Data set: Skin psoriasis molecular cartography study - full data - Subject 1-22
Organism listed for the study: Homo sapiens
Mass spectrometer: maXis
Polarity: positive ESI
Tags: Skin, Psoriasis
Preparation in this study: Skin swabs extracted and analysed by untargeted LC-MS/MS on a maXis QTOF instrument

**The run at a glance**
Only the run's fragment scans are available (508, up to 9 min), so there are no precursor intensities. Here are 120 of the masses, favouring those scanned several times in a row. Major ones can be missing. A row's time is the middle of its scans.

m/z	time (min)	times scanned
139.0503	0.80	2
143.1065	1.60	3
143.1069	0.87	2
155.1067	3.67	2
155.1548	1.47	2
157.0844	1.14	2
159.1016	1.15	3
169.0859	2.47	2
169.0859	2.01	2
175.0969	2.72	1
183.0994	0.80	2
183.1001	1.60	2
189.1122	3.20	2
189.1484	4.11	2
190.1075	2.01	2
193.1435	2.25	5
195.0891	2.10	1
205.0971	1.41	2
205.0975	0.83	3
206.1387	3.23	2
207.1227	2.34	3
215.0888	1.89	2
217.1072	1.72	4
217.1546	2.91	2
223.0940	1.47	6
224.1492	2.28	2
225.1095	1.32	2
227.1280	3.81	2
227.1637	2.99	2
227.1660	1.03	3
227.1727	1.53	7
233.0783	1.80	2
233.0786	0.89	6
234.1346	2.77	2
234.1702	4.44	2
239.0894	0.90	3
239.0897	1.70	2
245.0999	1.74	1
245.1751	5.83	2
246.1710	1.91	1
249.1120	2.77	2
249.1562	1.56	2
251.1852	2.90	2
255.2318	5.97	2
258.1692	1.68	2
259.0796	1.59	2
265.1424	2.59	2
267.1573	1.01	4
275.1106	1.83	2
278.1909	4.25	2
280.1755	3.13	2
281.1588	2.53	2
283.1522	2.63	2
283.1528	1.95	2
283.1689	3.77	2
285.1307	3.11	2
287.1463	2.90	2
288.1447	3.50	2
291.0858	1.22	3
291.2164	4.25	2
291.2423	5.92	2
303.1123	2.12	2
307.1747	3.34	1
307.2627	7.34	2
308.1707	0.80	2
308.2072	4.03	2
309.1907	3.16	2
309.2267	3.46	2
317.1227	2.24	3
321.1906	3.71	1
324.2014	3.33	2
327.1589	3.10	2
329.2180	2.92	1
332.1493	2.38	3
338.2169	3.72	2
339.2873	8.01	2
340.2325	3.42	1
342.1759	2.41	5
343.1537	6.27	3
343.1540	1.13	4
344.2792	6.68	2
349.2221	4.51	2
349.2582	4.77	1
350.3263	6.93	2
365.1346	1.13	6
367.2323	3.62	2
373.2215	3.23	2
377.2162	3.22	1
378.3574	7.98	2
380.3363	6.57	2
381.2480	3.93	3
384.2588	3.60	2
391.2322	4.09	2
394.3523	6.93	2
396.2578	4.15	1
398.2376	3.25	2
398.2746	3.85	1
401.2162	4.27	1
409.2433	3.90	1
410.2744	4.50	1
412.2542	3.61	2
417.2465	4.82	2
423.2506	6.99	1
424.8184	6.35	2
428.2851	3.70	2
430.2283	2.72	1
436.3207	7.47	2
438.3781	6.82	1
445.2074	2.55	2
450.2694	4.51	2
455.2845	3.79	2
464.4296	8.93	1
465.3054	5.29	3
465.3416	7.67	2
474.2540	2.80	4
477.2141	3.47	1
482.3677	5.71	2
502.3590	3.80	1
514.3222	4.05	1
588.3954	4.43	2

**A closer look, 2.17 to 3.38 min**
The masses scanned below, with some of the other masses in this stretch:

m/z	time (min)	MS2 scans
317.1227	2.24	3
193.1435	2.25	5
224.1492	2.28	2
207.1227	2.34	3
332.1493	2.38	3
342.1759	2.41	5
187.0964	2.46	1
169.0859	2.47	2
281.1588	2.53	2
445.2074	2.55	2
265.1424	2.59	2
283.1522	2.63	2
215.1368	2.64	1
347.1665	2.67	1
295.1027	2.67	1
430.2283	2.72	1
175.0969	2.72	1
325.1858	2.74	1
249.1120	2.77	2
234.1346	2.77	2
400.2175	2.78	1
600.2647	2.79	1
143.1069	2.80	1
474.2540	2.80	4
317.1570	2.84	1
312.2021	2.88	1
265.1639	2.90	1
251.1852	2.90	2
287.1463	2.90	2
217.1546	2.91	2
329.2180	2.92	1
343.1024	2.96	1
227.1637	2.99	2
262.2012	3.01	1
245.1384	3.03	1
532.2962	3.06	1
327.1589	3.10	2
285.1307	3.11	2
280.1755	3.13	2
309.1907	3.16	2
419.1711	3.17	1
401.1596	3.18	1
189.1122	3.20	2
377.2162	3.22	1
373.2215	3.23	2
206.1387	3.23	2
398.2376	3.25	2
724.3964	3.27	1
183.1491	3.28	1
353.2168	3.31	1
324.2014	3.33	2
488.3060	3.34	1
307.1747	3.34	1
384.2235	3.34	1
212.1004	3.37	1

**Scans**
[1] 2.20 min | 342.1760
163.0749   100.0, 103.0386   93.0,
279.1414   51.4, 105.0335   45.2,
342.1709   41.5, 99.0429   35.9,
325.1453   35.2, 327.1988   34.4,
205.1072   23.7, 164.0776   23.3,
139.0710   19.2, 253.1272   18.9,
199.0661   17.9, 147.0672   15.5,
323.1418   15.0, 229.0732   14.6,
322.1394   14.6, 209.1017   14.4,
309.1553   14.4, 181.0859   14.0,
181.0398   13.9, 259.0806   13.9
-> Best ion formula, uncertain: C13H28NO9+. This scan alone may not settle the call.

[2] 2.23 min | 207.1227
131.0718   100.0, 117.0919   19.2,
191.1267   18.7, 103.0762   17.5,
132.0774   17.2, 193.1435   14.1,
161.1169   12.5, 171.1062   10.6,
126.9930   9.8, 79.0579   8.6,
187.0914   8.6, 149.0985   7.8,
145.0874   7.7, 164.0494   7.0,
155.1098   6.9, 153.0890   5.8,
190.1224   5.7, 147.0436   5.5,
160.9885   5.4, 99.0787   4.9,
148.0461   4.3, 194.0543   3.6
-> Best ion formula, uncertain: C9H19O5+. This scan alone may not settle the call. Much of the strong signal is not assigned to this ion.

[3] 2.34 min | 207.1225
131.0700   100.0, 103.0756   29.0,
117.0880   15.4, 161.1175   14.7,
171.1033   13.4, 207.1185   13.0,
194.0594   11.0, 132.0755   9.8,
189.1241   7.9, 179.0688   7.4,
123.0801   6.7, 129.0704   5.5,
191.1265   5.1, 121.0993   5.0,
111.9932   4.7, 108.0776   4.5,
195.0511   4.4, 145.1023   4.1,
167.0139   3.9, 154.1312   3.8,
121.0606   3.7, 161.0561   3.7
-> C9H19O5+; most likely C9H18O5 as [M+H]+. No structure assigned. This scan alone may not settle the call. Estimated probability 0.74.
Annotated peaks:
  103.0756 = C5H11O2+ (loss of C4H8O3)
  123.0801 = C8H11O+
  131.0700 = C6H11O3+ (loss of C3H8O2)
  161.1175 = C8H17O3+ (loss of CH2O2)

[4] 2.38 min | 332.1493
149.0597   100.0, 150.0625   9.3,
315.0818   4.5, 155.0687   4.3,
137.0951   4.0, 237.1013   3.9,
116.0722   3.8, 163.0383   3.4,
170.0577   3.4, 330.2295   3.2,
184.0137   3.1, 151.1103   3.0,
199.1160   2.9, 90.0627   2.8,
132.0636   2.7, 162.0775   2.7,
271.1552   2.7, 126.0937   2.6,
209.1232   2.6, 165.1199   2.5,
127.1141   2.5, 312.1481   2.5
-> Best ion formula, uncertain: C18H22NO5+. Estimated probability 0.89.
Annotated peaks:
  137.0951 = C9H13O+ (loss of C9H9NO4)
  149.0597 = C9H9O2+ (loss of C9H13NO3)

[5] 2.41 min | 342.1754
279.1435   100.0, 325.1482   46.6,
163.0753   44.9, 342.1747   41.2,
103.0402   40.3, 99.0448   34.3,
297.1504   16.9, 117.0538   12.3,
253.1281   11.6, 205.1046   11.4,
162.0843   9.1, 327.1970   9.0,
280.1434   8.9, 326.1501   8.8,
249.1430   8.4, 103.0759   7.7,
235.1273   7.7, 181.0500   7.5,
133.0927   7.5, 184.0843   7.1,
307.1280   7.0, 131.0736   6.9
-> C13H28NO9+; most likely C13H24O9 as [M+NH4]+. No structure assigned. Estimated probability 0.78.
Annotated peaks:
  99.0448 = C5H7O2+
  103.0759 = C5H11O2+
  117.0538 = C5H9O3+
  163.0753 = C10H11O2+
  181.0500 = C9H9O4+
  253.1281 = C10H21O7+ (loss of C3H7NO2)
  279.1435 = C12H23O7+ (loss of CH5NO2)
  325.1482 = C13H25O9+ (loss of NH3)
  342.1747 = precursor

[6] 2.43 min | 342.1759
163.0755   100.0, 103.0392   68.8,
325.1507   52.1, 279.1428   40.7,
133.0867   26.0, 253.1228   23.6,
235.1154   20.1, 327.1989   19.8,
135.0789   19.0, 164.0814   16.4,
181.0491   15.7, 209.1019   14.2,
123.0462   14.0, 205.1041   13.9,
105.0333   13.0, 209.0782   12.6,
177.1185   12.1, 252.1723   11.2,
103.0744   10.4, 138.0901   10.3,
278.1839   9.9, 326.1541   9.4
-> Best ion formula, uncertain: C13H28NO9+. This scan alone may not settle the call. Estimated probability 0.81.
Annotated peaks:
  103.0392 = C4H7O3+
  103.0744 = C5H11O2+
  105.0333 = C7H5O+
  133.0867 = C6H13O3+
  163.0755 = C10H11O2+
  181.0491 = C9H9O4+
  209.1019 = C8H17O6+ (loss of C5H11NO3)
  279.1428 = C12H23O7+ (loss of CH5NO2)
  325.1507 = C13H25O9+ (loss of NH3)

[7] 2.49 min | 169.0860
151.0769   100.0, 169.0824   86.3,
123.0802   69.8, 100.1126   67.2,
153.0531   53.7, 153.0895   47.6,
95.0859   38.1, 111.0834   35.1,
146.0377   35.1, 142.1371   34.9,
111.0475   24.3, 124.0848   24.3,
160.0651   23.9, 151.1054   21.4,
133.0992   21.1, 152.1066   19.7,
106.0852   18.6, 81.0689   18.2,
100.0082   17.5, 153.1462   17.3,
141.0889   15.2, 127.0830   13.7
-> Mass differences fit CH2O2 to 123.0802, C2H2O3 to 95.0859. Fragments with one fitting formula: 106.0852 C4H12NO2+, 95.0859 C7H11+.

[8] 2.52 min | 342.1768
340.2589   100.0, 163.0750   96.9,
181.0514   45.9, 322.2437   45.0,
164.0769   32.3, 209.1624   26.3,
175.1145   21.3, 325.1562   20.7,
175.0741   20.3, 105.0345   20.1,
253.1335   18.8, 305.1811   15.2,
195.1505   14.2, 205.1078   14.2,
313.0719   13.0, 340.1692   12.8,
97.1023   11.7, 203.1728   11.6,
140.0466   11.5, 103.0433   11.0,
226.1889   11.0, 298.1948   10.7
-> Best ion formula, uncertain: C13H28NO9+. This scan alone may not settle the call.

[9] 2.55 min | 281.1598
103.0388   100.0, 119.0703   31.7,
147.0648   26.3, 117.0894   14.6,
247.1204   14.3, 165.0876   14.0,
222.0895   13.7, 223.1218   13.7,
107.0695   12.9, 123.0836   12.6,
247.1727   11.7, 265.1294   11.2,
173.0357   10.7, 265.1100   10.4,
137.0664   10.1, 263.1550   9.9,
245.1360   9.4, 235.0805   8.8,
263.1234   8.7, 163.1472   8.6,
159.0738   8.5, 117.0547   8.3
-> Best ion formula, uncertain: C12H25O7+. Estimated probability 0.54.
Annotated peaks:
  103.0388 = C4H7O3+ (loss of C8H18O4)
  107.0695 = C4H11O3+ (loss of C8H14O4)
  117.0547 = C5H9O3+ (loss of C7H16O4)
  119.0703 = C5H11O3+ (loss of C7H14O4)
  147.0648 = C6H11O4+ (loss of C6H14O3)
  265.1294 = C11H21O7+ (loss of CH4)

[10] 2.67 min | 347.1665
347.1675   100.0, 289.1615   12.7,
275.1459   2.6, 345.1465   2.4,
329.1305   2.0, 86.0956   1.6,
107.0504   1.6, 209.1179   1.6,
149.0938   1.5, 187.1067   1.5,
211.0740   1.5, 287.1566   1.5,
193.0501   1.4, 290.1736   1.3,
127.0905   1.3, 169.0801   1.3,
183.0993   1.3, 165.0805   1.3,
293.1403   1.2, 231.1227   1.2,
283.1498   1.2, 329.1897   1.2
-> Fragments with one fitting formula: 86.0956 C5H12N+.

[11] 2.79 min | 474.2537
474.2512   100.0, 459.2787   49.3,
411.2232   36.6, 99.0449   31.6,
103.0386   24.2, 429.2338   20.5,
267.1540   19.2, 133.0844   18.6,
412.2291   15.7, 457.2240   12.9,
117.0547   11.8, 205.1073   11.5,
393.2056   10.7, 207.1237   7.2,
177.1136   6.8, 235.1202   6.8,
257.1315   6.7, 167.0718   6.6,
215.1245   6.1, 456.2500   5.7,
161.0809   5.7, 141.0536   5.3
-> C19H40NO12+; most likely C19H36O12 as [M+NH4]+. No structure assigned. This scan alone may not settle the call. Estimated probability 0.85.
Annotated peaks:
  99.0449 = C5H7O2+
  103.0386 = C4H7O3+
  117.0547 = C5H9O3+
  141.0536 = C7H9O3+
  161.0809 = C7H13O4+
  167.0718 = C12H9N+•
  177.1136 = C11H15NO+•
  205.1073 = C9H17O5+
  207.1237 = C9H19O5+
  235.1202 = C13H17NO3+•
  411.2232 = C18H35O10+ (loss of CH5NO2)
  429.2338 = C18H37O11+ (loss of CH3NO)
  457.2240 = C19H37O12+ (loss of NH3)
  474.2512 = precursor

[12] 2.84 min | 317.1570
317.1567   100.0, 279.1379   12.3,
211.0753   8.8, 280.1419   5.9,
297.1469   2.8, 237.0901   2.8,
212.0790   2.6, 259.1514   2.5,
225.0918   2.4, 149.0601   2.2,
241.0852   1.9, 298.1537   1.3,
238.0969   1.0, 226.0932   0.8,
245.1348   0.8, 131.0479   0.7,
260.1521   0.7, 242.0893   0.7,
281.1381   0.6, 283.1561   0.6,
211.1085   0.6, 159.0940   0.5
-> Likely metal adduct ion. Estimated probability 0.56.

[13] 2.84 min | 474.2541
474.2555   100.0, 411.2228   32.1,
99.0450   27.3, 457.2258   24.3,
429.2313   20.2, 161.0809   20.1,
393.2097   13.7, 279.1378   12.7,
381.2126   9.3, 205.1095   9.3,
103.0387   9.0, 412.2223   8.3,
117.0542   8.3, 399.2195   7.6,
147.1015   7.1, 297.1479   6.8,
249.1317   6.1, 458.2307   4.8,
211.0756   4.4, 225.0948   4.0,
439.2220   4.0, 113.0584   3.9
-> Composition C19H40NO12+; not identified further. Estimated probability 0.94. Likely class: Carboxylic acids and derivatives.
Annotated peaks:
  99.0450 = C5H7O2+
  103.0387 = C4H7O3+
  113.0584 = C6H9O2+
  117.0542 = C5H9O3+
  147.1015 = C7H15O3+
  161.0809 = C7H13O4+
  205.1095 = C12H15NO2+•
  211.0756 = C14H11O2+
  249.1317 = C11H21O6+
  381.2126 = C17H33O9+ (loss of C2H7NO3)
  393.2097 = C18H33O9+
  399.2195 = C17H35O10+ (loss of C2H5NO2)
  411.2228 = C18H35O10+ (loss of CH5NO2)
  429.2313 = C18H37O11+ (loss of CH3NO)
  457.2258 = C19H37O12+ (loss of NH3)
  474.2555 = precursor

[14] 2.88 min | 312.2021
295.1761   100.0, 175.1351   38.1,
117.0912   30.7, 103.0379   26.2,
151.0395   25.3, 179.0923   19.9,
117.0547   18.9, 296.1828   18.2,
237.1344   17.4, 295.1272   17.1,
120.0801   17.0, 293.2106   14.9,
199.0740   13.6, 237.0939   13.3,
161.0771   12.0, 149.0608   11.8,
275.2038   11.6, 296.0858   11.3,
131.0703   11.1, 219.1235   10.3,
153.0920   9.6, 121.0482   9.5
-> Composition C13H30NO7+; not identified further. This scan alone may not settle the call. Estimated probability 0.94.
Annotated peaks:
  103.0379 = C4H7O3+
  117.0547 = C5H9O3+
  117.0912 = C6H13O2+ (loss of C7H17NO5)
  121.0482 = C4H9O4+ (loss of C9H21NO3)
  131.0703 = C6H11O3+
  151.0395 = C8H7O3+
  153.0920 = C9H13O2+
  175.1351 = C12H17N+•
  179.0923 = C7H15O5+ (loss of C6H15NO2)
  219.1235 = C10H19O5+
  237.1344 = C10H21O6+ (loss of C3H9NO)
  295.1761 = C13H27O7+ (loss of NH3)

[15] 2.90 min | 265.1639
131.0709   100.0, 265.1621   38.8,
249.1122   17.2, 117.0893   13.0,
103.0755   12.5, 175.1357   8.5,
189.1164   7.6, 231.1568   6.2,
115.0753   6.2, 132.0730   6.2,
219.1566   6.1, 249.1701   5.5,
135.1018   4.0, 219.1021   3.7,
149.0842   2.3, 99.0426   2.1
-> C12H25O6+; most likely C12H24O6 as [M+H]+. No structure assigned. This scan alone may not settle the call. Estimated probability 0.80.
Annotated peaks:
  103.0755 = C5H11O2+ (loss of C7H14O4)
  115.0753 = C6H11O2+ (loss of C6H14O4)
  131.0709 = C6H11O3+ (loss of C6H14O3)
  135.1018 = C6H15O3+ (loss of C6H10O3)
  265.1621 = precursor
Candidates for C12H24O6 [M+H]+, with the chance of each:
  18-Crown-6, C1COCCOCCOCCOCCOCCO1 (34%)
  2-[2-(2-hydroxypropoxy)propoxy]propyl 2-hydroxypropanoate, CC(O)COC(C)COC(C)COC(=O)C(C)O (3%)
  something else (63%)

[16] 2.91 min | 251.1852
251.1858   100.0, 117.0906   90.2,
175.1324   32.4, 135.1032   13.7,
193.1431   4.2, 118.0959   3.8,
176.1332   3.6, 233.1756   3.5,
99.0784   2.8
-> C12H27O5+; most likely C12H26O5 as [M+H]+. No structure assigned. Estimated probability 0.98. Likely class: Organooxygen compounds.
Annotated peaks:
  117.0906 = C6H13O2+ (loss of C6H14O3)
  175.1324 = C9H19O3+ (loss of C3H8O2)
  193.1431 = C9H21O4+ (loss of C3H6O)
  251.1858 = precursor
Candidates for C12H26O5 [M+H]+, with the chance of each:
  CC(O)COCC(C)OC(C)COCC(C)O (29%)
  Tetrapropylene glycol, CC(O)COC(C)COC(C)COC(C)CO (18%)
  CC(O)COC(C)COCC(C)OCC(C)O (17%)
  1-[2-[2-(2-hydroxypropoxy)propoxy]propoxy]propan-2-ol, CC(O)COCC(C)OCC(C)OCC(C)O (9%)
  3-[3-[3-(3-hydroxypropoxy)propoxy]propoxy]propan-1-ol, OCCCOCCCOCCCOCCCO (9%)
  something else (18%)

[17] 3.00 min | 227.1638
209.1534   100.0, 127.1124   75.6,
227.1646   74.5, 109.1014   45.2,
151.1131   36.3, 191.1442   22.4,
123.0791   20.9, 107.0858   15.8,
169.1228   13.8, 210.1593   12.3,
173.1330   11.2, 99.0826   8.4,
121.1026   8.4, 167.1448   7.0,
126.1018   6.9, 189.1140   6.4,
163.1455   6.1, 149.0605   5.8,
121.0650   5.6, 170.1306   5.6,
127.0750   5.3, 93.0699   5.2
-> Composition C13H23O3+; not identified further. Estimated probability 1.00.
Annotated peaks:
  93.0699 = C7H9+ (loss of C6H14O3)
  107.0858 = C8H11+ (loss of C5H12O3)
  109.1014 = C8H13+ (loss of C5H10O3)
  121.0650 = C8H9O+
  123.0791 = C8H11O+ (loss of C5H12O2)
  127.0750 = C7H11O2+ (loss of C6H12O)
  127.1124 = C8H15O+ (loss of C5H8O2)
  169.1228 = C10H17O2+ (loss of C3H6O)
  173.1330 = C13H17+ (loss of 3 H2O)
  191.1442 = C13H19O+ (loss of 2 H2O)
  209.1534 = C13H21O2+ (loss of H2O)
  227.1646 = precursor

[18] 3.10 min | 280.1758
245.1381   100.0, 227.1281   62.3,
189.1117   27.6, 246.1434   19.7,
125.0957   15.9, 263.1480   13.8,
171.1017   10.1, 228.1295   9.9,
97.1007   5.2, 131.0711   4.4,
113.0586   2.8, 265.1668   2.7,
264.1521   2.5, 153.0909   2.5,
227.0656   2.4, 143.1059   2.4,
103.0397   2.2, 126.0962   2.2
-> [M+NH4]+ of C12H22O6. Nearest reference: MG 9:1;O2; the fit is partial. Class: monoacylglycerol.
Annotated peaks:
  125.0957 = C8H13O+
  153.0909 = C9H13O2+
  171.1017 = C9H15O3+
  227.1281 = C12H19O4+ (loss of 2 H2O + NH3)
  245.1381 = C12H21O5+ (loss of H2O + NH3)

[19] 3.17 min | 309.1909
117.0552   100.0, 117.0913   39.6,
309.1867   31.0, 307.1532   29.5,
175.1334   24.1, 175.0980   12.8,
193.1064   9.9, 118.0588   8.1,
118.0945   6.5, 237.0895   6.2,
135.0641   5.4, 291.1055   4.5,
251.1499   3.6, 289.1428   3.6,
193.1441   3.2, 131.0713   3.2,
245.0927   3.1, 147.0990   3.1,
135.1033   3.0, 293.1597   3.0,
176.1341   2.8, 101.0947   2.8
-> C14H29O7+; most likely C14H28O7 as [M+H]+. No structure assigned. Estimated probability 0.94.
Annotated peaks:
  117.0552 = C5H9O3+ (loss of C9H20O4)
  117.0913 = C6H13O2+ (loss of C8H16O5)
  135.0641 = C5H11O4+ (loss of C9H18O3)
  175.1334 = C9H19O3+ (loss of C5H10O4)
  193.1064 = C8H17O5+ (loss of C6H12O2)

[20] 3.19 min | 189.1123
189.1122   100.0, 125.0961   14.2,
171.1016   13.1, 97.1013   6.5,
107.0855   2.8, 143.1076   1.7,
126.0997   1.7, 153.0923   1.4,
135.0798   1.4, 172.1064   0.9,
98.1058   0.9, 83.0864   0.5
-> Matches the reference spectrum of Azelaic acid. Formula C9H16O4, ion [M+H]+, structure C(CCCCC(=O)O)CCC(=O)O. Lipid shorthand: FA 9:1;O2. Regioisomers cannot be ruled out by MS2.
Annotated peaks:
  83.0864 = C6H11+ (loss of C3H6O4)
  97.1013 = C7H13+ (loss of C2H4O4)
  107.0855 = C8H11+
  125.0961 = C8H13O+ (loss of CH2O2 + H2O)
  135.0798 = C9H11O+ (loss of 3 H2O)
  143.1076 = C8H15O2+ (loss of CH2O2)
  171.1016 = C9H15O3+ (loss of H2O)
  189.1122 = precursor

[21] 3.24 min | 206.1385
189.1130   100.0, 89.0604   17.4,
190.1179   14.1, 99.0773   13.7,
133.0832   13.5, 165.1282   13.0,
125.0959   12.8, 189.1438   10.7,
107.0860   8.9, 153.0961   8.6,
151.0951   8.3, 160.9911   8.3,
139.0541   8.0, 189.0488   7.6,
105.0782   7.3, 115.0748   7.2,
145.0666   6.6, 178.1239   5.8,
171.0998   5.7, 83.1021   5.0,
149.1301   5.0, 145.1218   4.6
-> Comes out with scan 20, and the two masses fit one molecule, C9H16O4, as [M+H]+ there and [M+NH4]+ here. That would make the ion C9H20NO4+.
Annotated peaks:
  89.0604 = C4H9O2+ (loss of C5H11NO2)
  107.0860 = C8H11+
  115.0748 = C6H11O2+ (loss of C3H9NO2)
  125.0959 = C8H13O+
  145.1218 = C8H17O2+ (loss of CH3NO2)
  151.0951 = C6H15O4+ (loss of C3H5N)
  189.1130 = C9H17O4+ (loss of NH3)

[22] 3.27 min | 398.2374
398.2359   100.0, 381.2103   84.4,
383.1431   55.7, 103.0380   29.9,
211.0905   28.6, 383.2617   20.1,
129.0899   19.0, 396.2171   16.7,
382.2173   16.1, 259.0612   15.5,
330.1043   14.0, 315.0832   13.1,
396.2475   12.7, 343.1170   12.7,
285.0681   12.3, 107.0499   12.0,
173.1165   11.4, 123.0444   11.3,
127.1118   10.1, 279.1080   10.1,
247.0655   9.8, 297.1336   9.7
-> Mass differences fit NH3 to 381.2103. Fragments with one fitting formula: 107.0499 C7H7O+, 103.0380 C4H7O3+.

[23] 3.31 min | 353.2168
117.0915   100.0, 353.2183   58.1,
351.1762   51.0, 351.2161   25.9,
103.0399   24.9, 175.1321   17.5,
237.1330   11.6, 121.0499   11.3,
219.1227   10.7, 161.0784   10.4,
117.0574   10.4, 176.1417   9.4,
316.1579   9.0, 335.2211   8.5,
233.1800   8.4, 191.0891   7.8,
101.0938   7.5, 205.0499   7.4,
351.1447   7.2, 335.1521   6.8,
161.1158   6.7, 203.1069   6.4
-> Best ion formula, uncertain: C16H33O8+. Another ion of the same compound would help confirm this. Estimated probability 0.89.
Annotated peaks:
  103.0399 = C4H7O3+
  117.0915 = C6H13O2+
  121.0499 = C4H9O4+
  175.1321 = C9H19O3+ (loss of C7H14O5)
  219.1227 = C10H19O5+ (loss of C6H14O3)
  237.1330 = C10H21O6+ (loss of C6H12O2)
  353.2183 = precursor

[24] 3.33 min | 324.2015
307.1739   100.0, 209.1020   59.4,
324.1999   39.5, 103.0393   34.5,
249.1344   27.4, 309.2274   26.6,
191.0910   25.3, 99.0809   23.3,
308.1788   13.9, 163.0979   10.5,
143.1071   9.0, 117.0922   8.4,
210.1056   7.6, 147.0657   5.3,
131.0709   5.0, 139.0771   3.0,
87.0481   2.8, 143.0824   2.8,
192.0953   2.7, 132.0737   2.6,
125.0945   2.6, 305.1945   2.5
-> C14H30NO7+; most likely C14H26O7 as [M+NH4]+. No structure assigned. Estimated probability 0.97.
Annotated peaks:
  99.0809 = C6H11O+
  103.0393 = C4H7O3+
  131.0709 = C6H11O3+ (loss of C8H19NO4)
  143.1071 = C8H15O2+ (loss of C6H15NO5)
  147.0657 = C6H11O4+ (loss of C8H19NO3)
  163.0979 = C10H13NO+•
  191.0910 = C8H15O5+ (loss of C6H15NO2)
  209.1020 = C8H17O6+ (loss of C6H13NO)
  249.1344 = C11H21O6+ (loss of C3H9NO)
  307.1739 = C14H27O7+ (loss of NH3)
  324.1999 = precursor
Candidates for C14H26O7 [M+NH4]+, with the chance of each:
  C=CCOCC(C)OCCOCCOCCOCC(=O)O (in silico) (14%)
  something else (86%)

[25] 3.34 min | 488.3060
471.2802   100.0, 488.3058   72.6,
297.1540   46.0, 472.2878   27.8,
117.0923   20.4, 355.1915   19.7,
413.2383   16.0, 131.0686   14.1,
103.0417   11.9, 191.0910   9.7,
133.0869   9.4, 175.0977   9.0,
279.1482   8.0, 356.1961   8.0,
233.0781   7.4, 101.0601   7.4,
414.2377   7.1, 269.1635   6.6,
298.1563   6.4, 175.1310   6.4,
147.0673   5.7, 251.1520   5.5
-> Mass differences fit NH3 to 471.2802.

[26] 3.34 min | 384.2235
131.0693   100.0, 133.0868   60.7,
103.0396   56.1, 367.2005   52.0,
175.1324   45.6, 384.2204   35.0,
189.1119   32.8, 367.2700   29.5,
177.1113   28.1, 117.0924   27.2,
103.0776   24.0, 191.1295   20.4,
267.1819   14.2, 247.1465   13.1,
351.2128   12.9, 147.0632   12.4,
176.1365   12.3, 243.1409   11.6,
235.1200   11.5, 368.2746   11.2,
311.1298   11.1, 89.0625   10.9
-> Fragments with one fitting formula: 103.0396 C4H7O3+.

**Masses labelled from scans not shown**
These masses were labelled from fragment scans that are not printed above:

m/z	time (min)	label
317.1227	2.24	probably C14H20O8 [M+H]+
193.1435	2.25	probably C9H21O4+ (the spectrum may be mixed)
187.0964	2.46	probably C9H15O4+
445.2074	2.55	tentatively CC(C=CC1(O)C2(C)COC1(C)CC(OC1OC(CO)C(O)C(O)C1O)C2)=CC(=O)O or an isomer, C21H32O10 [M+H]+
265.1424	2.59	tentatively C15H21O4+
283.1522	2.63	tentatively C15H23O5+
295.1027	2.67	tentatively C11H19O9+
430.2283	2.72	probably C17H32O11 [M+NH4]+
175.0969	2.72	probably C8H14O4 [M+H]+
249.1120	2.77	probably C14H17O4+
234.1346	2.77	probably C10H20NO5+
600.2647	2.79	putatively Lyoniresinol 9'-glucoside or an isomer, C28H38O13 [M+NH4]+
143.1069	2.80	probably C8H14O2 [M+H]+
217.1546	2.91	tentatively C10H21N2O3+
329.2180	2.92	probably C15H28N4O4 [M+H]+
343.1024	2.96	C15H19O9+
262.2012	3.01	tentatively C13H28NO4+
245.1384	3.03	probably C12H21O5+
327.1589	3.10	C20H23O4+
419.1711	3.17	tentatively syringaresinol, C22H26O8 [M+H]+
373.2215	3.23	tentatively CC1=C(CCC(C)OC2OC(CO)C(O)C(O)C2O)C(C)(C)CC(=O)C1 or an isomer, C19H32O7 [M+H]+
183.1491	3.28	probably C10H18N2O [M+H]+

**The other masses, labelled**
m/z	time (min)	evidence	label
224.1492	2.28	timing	probably [M+NH4]+ of the molecule that gives 207.1227 (C9H18O5)
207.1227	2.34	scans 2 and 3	probably C9H18O5 [M+H]+
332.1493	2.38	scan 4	tentatively C18H22NO5+
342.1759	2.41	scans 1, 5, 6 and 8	probably C13H24O9 [M+NH4]+
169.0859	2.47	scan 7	not assigned
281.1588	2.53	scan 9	tentatively C12H25O7+
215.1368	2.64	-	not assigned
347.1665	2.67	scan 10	not assigned
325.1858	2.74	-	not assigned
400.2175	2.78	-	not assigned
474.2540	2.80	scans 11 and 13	probably C19H36O12 [M+NH4]+
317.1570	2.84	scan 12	probably a metal adduct ion
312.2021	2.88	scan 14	probably C13H30NO7+
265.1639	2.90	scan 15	probably C12H24O6 [M+H]+
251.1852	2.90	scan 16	probably C12H26O5 [M+H]+
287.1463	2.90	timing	probably [M+Na]+ of the molecule that gives 265.1639 (C12H24O6)
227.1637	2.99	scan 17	C13H23O3+
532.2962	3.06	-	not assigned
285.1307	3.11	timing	probably [M+Na]+ of the molecule that gives 280.1755 (tentatively MG 9:1;O2 or an isomer), though it lies in a PEG-type series
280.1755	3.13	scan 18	tentatively MG 9:1;O2 or an isomer, C12H22O6 [M+NH4]+, though it lies in a PEG-type series
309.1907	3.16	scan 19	probably C14H28O7 [M+H]+
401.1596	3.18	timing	probably [M+H-H2O]+ of the molecule that gives 419.1711 (tentatively syringaresinol)
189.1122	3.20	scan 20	putatively Azelaic acid, C9H16O4 [M+H]+
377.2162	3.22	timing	probably [2M+H]+ of the molecule that gives 189.1122 (putatively Azelaic acid)
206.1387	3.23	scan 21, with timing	probably [M+NH4]+ of the molecule that gives 189.1122 (putatively Azelaic acid)
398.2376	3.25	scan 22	not assigned
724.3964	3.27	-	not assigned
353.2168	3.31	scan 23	tentatively C16H33O8+
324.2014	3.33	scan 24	probably C14H26O7 [M+NH4]+, in a PEG-type series, so probably a contaminant
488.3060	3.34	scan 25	not assigned
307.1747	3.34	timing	probably [M+H]+ of the molecule that gives 324.2014 (C14H26O7), in a PEG-type series, so probably a contaminant
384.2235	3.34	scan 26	not assigned
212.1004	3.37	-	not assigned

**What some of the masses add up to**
- At 2.34 min, 2 masses probably come from one molecule, C9H18O5: 207.1227 [M+H]+ and 224.1492 [M+NH4]+.
- At 2.90 min, 2 masses probably come from one molecule, C12H24O6: 265.1639 [M+H]+ and 287.1463 [M+Na]+.
- At 3.13 min, 2 masses probably come from one molecule, tentatively MG 9:1;O2 or an isomer (C12H22O6), though it lies in a PEG-type series: 280.1755 [M+NH4]+ and 285.1307 [M+Na]+.
- At 3.17 min, 2 masses probably come from one molecule, tentatively syringaresinol (C22H26O8): 419.1711 [M+H]+ and 401.1596 [M+H-H2O]+.
- At 3.20 min, 3 masses probably come from one molecule, putatively Azelaic acid (C9H16O4): 189.1122 [M+H]+, 206.1387 [M+NH4]+ and 377.2162 [2M+H]+.
- At 3.33 min, 2 masses probably come from one molecule, C14H26O7, in a PEG-type series, so probably a contaminant: 324.2014 [M+NH4]+ and 307.1747 [M+H]+.